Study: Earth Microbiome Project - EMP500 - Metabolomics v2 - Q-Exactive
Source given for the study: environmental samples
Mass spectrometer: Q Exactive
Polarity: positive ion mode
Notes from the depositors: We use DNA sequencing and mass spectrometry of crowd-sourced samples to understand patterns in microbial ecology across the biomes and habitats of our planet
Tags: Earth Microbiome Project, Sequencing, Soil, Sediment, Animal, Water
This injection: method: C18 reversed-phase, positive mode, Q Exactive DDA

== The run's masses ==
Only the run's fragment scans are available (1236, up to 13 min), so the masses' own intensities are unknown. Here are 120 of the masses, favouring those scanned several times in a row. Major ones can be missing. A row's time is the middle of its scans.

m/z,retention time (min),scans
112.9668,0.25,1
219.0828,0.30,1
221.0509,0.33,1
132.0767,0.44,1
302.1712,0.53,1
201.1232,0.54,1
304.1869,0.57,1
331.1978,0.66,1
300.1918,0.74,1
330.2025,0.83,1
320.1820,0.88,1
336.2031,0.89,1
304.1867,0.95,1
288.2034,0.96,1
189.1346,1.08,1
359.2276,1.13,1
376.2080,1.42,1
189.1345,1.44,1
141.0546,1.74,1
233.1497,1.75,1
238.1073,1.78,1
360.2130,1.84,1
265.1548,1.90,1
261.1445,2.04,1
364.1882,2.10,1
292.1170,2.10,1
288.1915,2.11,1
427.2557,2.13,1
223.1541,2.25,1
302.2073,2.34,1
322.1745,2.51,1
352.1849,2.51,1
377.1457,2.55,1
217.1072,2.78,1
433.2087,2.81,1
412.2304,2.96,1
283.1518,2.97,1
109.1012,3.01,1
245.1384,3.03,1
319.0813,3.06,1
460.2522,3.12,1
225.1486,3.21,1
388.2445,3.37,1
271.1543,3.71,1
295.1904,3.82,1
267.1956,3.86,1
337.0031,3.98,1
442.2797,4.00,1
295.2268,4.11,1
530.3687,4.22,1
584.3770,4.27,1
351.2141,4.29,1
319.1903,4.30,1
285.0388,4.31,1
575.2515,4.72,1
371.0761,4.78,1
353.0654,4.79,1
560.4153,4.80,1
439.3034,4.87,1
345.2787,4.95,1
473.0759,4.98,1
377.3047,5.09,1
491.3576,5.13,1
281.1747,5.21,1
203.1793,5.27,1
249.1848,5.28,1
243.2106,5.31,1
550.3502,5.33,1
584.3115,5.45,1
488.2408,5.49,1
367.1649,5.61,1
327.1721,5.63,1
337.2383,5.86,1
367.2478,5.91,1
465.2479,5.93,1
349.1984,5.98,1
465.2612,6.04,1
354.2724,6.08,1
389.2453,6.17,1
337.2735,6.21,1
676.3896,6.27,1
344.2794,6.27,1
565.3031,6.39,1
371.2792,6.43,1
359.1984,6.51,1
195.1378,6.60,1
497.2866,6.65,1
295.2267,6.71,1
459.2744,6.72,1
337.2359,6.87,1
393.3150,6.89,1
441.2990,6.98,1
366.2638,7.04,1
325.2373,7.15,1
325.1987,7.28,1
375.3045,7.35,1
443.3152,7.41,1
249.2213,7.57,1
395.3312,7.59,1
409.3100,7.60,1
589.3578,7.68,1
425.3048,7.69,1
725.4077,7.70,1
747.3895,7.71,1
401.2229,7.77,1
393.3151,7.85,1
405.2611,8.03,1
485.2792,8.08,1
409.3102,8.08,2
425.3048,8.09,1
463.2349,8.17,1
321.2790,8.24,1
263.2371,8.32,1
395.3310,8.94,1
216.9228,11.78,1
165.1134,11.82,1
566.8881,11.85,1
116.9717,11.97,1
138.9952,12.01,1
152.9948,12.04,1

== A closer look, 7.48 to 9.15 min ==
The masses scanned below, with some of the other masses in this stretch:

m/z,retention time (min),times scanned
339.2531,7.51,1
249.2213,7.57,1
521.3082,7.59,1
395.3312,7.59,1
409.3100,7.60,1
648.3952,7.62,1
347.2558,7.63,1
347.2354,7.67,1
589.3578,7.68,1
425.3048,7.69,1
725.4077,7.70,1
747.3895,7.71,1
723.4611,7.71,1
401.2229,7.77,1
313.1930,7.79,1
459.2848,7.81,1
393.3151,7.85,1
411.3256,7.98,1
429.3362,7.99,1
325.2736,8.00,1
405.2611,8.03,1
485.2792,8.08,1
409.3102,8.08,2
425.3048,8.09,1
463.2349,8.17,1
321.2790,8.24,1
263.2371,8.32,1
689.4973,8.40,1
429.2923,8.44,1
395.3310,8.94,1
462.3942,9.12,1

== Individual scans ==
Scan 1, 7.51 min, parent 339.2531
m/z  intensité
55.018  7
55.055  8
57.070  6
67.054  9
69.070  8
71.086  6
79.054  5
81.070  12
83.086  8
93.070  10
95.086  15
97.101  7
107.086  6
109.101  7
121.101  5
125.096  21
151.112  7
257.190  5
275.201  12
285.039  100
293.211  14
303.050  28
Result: The ion is C20H35O4+. Much of the strong signal is not assigned to this ion.

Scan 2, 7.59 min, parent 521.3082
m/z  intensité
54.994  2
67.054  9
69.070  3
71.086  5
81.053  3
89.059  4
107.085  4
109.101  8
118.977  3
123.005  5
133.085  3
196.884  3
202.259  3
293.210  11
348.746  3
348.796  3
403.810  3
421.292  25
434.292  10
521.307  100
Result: Ion formula probably C27H46NaO8+. This ion alone may not settle the call.
Annotated peaks: 67.054 = C5H7+; 69.070 = C5H9+; 71.086 = C5H11+; 107.085 = C8H11+; 109.101 = C8H13+; 123.005 = C4H4NaO3+; 421.292 = C23H42NaO5+; 521.307 = C27H46NaO8+ (precursor)

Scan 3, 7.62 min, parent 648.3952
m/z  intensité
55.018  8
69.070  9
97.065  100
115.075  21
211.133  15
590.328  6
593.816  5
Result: Ion formula probably C32H58NO12+.
Annotated peaks: 55.018 = C3H3O+; 69.070 = C5H9+; 97.065 = C6H9O+; 115.075 = C6H11O2+; 211.133 = C12H19O3+

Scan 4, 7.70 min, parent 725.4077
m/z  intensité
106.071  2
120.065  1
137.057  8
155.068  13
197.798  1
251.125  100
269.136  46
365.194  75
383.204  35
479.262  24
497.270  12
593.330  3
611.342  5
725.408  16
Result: Ion C36H62NaO13+, likely [M+Na]+ of C36H62O13; structure open.
Annotated peaks: 137.057 = C6H10NaO2+; 155.068 = C6H12NaO3+; 251.125 = C12H20NaO4+; 269.136 = C12H22NaO5+; 365.194 = C18H30NaO6+; 383.204 = C18H32NaO7+; 479.262 = C24H40NaO8+; 611.342 = C32H51O11+; 725.408 = C36H62NaO13+ (precursor)

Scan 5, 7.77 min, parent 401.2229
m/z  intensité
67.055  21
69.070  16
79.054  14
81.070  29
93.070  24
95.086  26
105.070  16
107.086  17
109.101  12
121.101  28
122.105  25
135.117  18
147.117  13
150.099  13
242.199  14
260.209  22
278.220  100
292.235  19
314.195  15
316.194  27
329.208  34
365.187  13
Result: Low-mass fragments fit 109.101 C8H13+, 107.086 C8H11+, 105.070 C8H9+, 95.086 C7H11+, 93.070 C7H9+, 81.070 C6H9+, 79.054 C6H7+, 69.070 C5H9+, 67.055 C5H7+.

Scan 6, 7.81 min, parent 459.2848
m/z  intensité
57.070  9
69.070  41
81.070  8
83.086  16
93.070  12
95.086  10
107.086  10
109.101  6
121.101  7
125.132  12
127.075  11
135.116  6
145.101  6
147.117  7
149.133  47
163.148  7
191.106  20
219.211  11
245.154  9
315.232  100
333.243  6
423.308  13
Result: A weak lead: LPA O-19:1, C22H45O6P, [M+Na]+. This ion alone may not settle the call.
Annotated peaks: 57.070 = C4H9+; 69.070 = C5H9+; 81.070 = C6H9+; 83.086 = C6H11+; 93.070 = C7H9+; 95.086 = C7H11+; 107.086 = C8H11+; 109.101 = C8H13+; 125.132 = C9H17+; 127.075 = C7H11O2+; 145.101 = C11H13+; 147.117 = C11H15+; 149.133 = C11H17+; 163.148 = C12H19+; 191.106 = C12H15O2+; 219.211 = C16H27+; 245.154 = C16H21O2+; 315.232 = C21H31O2+; 333.243 = C21H33O3+

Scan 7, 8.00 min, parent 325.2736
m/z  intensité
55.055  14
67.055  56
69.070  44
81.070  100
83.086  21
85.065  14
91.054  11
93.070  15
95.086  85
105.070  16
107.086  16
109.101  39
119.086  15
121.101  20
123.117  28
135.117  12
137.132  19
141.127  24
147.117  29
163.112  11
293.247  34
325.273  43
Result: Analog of FA 18:2; mass difference +44.0262, +C2H4O. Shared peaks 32, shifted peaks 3. Likely C20H36O3, observed as [M+H]+. The formula is firmer than the structure.
Annotated peaks: 55.055 = C4H7+; 67.055 = C5H7+; 69.070 = C5H9+; 81.070 = C6H9+; 83.086 = C6H11+; 85.065 = C5H9O+; 91.054 = C7H7+; 93.070 = C7H9+; 95.086 = C7H11+; 105.070 = C8H9+; 107.086 = C8H11+; 109.101 = C8H13+; 119.086 = C9H11+; 123.117 = C9H15+; 137.132 = C10H17+; 141.127 = C9H17O+; 147.117 = C11H15+; 163.112 = C11H15O+; 325.273 = C20H37O3+ (precursor)

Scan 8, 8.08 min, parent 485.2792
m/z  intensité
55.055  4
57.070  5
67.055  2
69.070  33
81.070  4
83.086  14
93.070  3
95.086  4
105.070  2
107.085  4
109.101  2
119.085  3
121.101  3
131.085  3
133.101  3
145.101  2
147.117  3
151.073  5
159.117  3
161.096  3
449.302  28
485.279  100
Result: Ion C28H43ClNaO3+, likely [M+Na]+ of C28H43ClO3; structure open. Likely class: Steroids and steroid derivatives.
Structure candidates for C28H43ClO3 [M+Na]+, most likely first: Yonarasterol G, CC(C)C(C)C=CC(C)C1CCC2C3CC(Cl)C4(O)CC=CC(=O)C4(C)C3C(O)CC12C 0.19; other 0.81
Annotated peaks: 55.055 = C4H7+; 57.070 = C4H9+; 67.055 = C5H7+; 69.070 = C5H9+; 81.070 = C6H9+; 83.086 = C6H11+; 93.070 = C7H9+; 95.086 = C7H11+; 105.070 = C8H9+; 107.085 = C8H11+; 109.101 = C8H13+; 119.085 = C9H11+; 131.085 = C10H11+; 145.101 = C11H13+; 147.117 = C11H15+; 151.073 = C7H12NaO2+; 159.117 = C12H15+; 161.096 = C11H13O+; 449.302 = C28H42NaO3+ (HCl lost); 485.279 = C28H43ClNaO3+ (precursor)

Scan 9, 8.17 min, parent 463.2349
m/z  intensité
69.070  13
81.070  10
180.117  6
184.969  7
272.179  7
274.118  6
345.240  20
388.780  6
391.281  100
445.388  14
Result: Low-mass fragments fit 81.070 C6H9+, 69.070 C5H9+.

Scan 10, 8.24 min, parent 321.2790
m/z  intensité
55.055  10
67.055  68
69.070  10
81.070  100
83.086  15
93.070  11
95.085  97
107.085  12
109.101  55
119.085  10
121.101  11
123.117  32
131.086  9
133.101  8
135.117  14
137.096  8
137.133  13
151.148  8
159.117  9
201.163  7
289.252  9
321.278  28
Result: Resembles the [M+H-H2O]+ spectrum of FA 17:2;O (m/z 265.2162); the precursor differs by +C4H8. 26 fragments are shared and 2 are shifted. That gives C21H37O2+. Likely change: C4H8 more (longer chain). The link is tentative.
Annotated peaks: 55.055 = C4H7+; 67.055 = C5H7+; 69.070 = C5H9+; 81.070 = C6H9+; 83.086 = C6H11+; 93.070 = C7H9+; 95.085 = C7H11+; 107.085 = C8H11+; 109.101 = C8H13+; 119.085 = C9H11+; 123.117 = C9H15+; 131.086 = C10H11+; 137.133 = C10H17+; 151.148 = C11H19+; 159.117 = C12H15+; 321.278 = C21H37O2+ (precursor)

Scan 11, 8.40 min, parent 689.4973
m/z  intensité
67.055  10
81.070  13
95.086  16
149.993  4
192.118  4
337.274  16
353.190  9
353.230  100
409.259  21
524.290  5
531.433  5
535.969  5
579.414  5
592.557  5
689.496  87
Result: Ion C39H70NaO8+, likely [M+Na]+ of C39H70O8; structure open.
Annotated peaks: 67.055 = C5H7+; 81.070 = C6H9+; 95.086 = C7H11+; 337.274 = C21H37O3+; 353.230 = C18H34NaO5+; 409.259 = C23H37O6+; 689.496 = C39H70NaO8+ (precursor)

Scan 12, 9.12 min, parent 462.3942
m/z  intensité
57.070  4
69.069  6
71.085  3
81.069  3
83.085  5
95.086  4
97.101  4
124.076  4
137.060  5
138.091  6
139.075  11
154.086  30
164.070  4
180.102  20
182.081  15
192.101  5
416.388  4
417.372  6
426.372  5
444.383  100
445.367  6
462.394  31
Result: The ion is C29H52NO3+.
Annotated peaks: 57.070 = C4H9+; 69.069 = C5H9+; 83.085 = C6H11+; 137.060 = C8H9O2+; 138.091 = C8H12NO+; 139.075 = C8H11O2+; 154.086 = C8H12NO2+; 180.102 = C10H14NO2+; 182.081 = C9H12NO3+; 192.101 = C11H14NO2+; 417.372 = C28H49O2+ (CH3NO lost); 426.372 = C29H48NO+ (2 H2O lost); 444.383 = C29H50NO2+ (H2O lost); 445.367 = C29H49O3+ (NH3 lost); 462.394 = C29H52NO3+ (precursor)

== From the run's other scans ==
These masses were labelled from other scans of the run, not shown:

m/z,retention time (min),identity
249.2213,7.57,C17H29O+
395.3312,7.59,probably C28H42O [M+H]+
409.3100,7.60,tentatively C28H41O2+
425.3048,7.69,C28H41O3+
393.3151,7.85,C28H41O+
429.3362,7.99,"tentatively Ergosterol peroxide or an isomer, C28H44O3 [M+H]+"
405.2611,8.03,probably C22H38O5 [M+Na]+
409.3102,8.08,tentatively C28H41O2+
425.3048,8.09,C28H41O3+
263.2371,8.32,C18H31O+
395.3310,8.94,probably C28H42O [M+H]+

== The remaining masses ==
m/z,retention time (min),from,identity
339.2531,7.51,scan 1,probably C20H35O4+ (the spectrum may be mixed)
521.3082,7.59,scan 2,tentatively C27H46NaO8+
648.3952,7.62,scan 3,tentatively C32H58NO12+
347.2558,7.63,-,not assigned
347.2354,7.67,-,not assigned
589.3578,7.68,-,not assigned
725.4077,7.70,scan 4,probably C36H62O13 [M+Na]+
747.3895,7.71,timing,probably [M+2Na-H]+ of the molecule that gives 725.4077 (C36H62O13)
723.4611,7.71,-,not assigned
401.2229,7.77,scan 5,not assigned
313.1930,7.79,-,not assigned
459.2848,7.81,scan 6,"tentatively LPA O-19:1, C22H45O6P [M+Na]+"
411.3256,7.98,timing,probably [M+H-H2O]+ of the molecule that gives 429.3362 (tentatively Ergosterol peroxide or an isomer)
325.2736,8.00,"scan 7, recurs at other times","probably C20H36O3 [M+H]+ (perhaps background, or a peak's tail)"
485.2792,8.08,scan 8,probably C28H43ClO3 [M+Na]+
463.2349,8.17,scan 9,not assigned
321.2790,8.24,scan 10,C21H37O2+
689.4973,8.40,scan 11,probably C39H70O8 [M+Na]+
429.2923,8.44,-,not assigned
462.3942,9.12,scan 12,C29H52NO3+

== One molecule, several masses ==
- At 7.70 min, 2 masses probably come from one molecule, C36H62O13: 725.4077 [M+Na]+ and 747.3895 [M+2Na-H]+.
- At 7.99 min, 2 masses probably come from one molecule, tentatively Ergosterol peroxide or an isomer (C28H44O3): 429.3362 [M+H]+ and 411.3256 [M+H-H2O]+.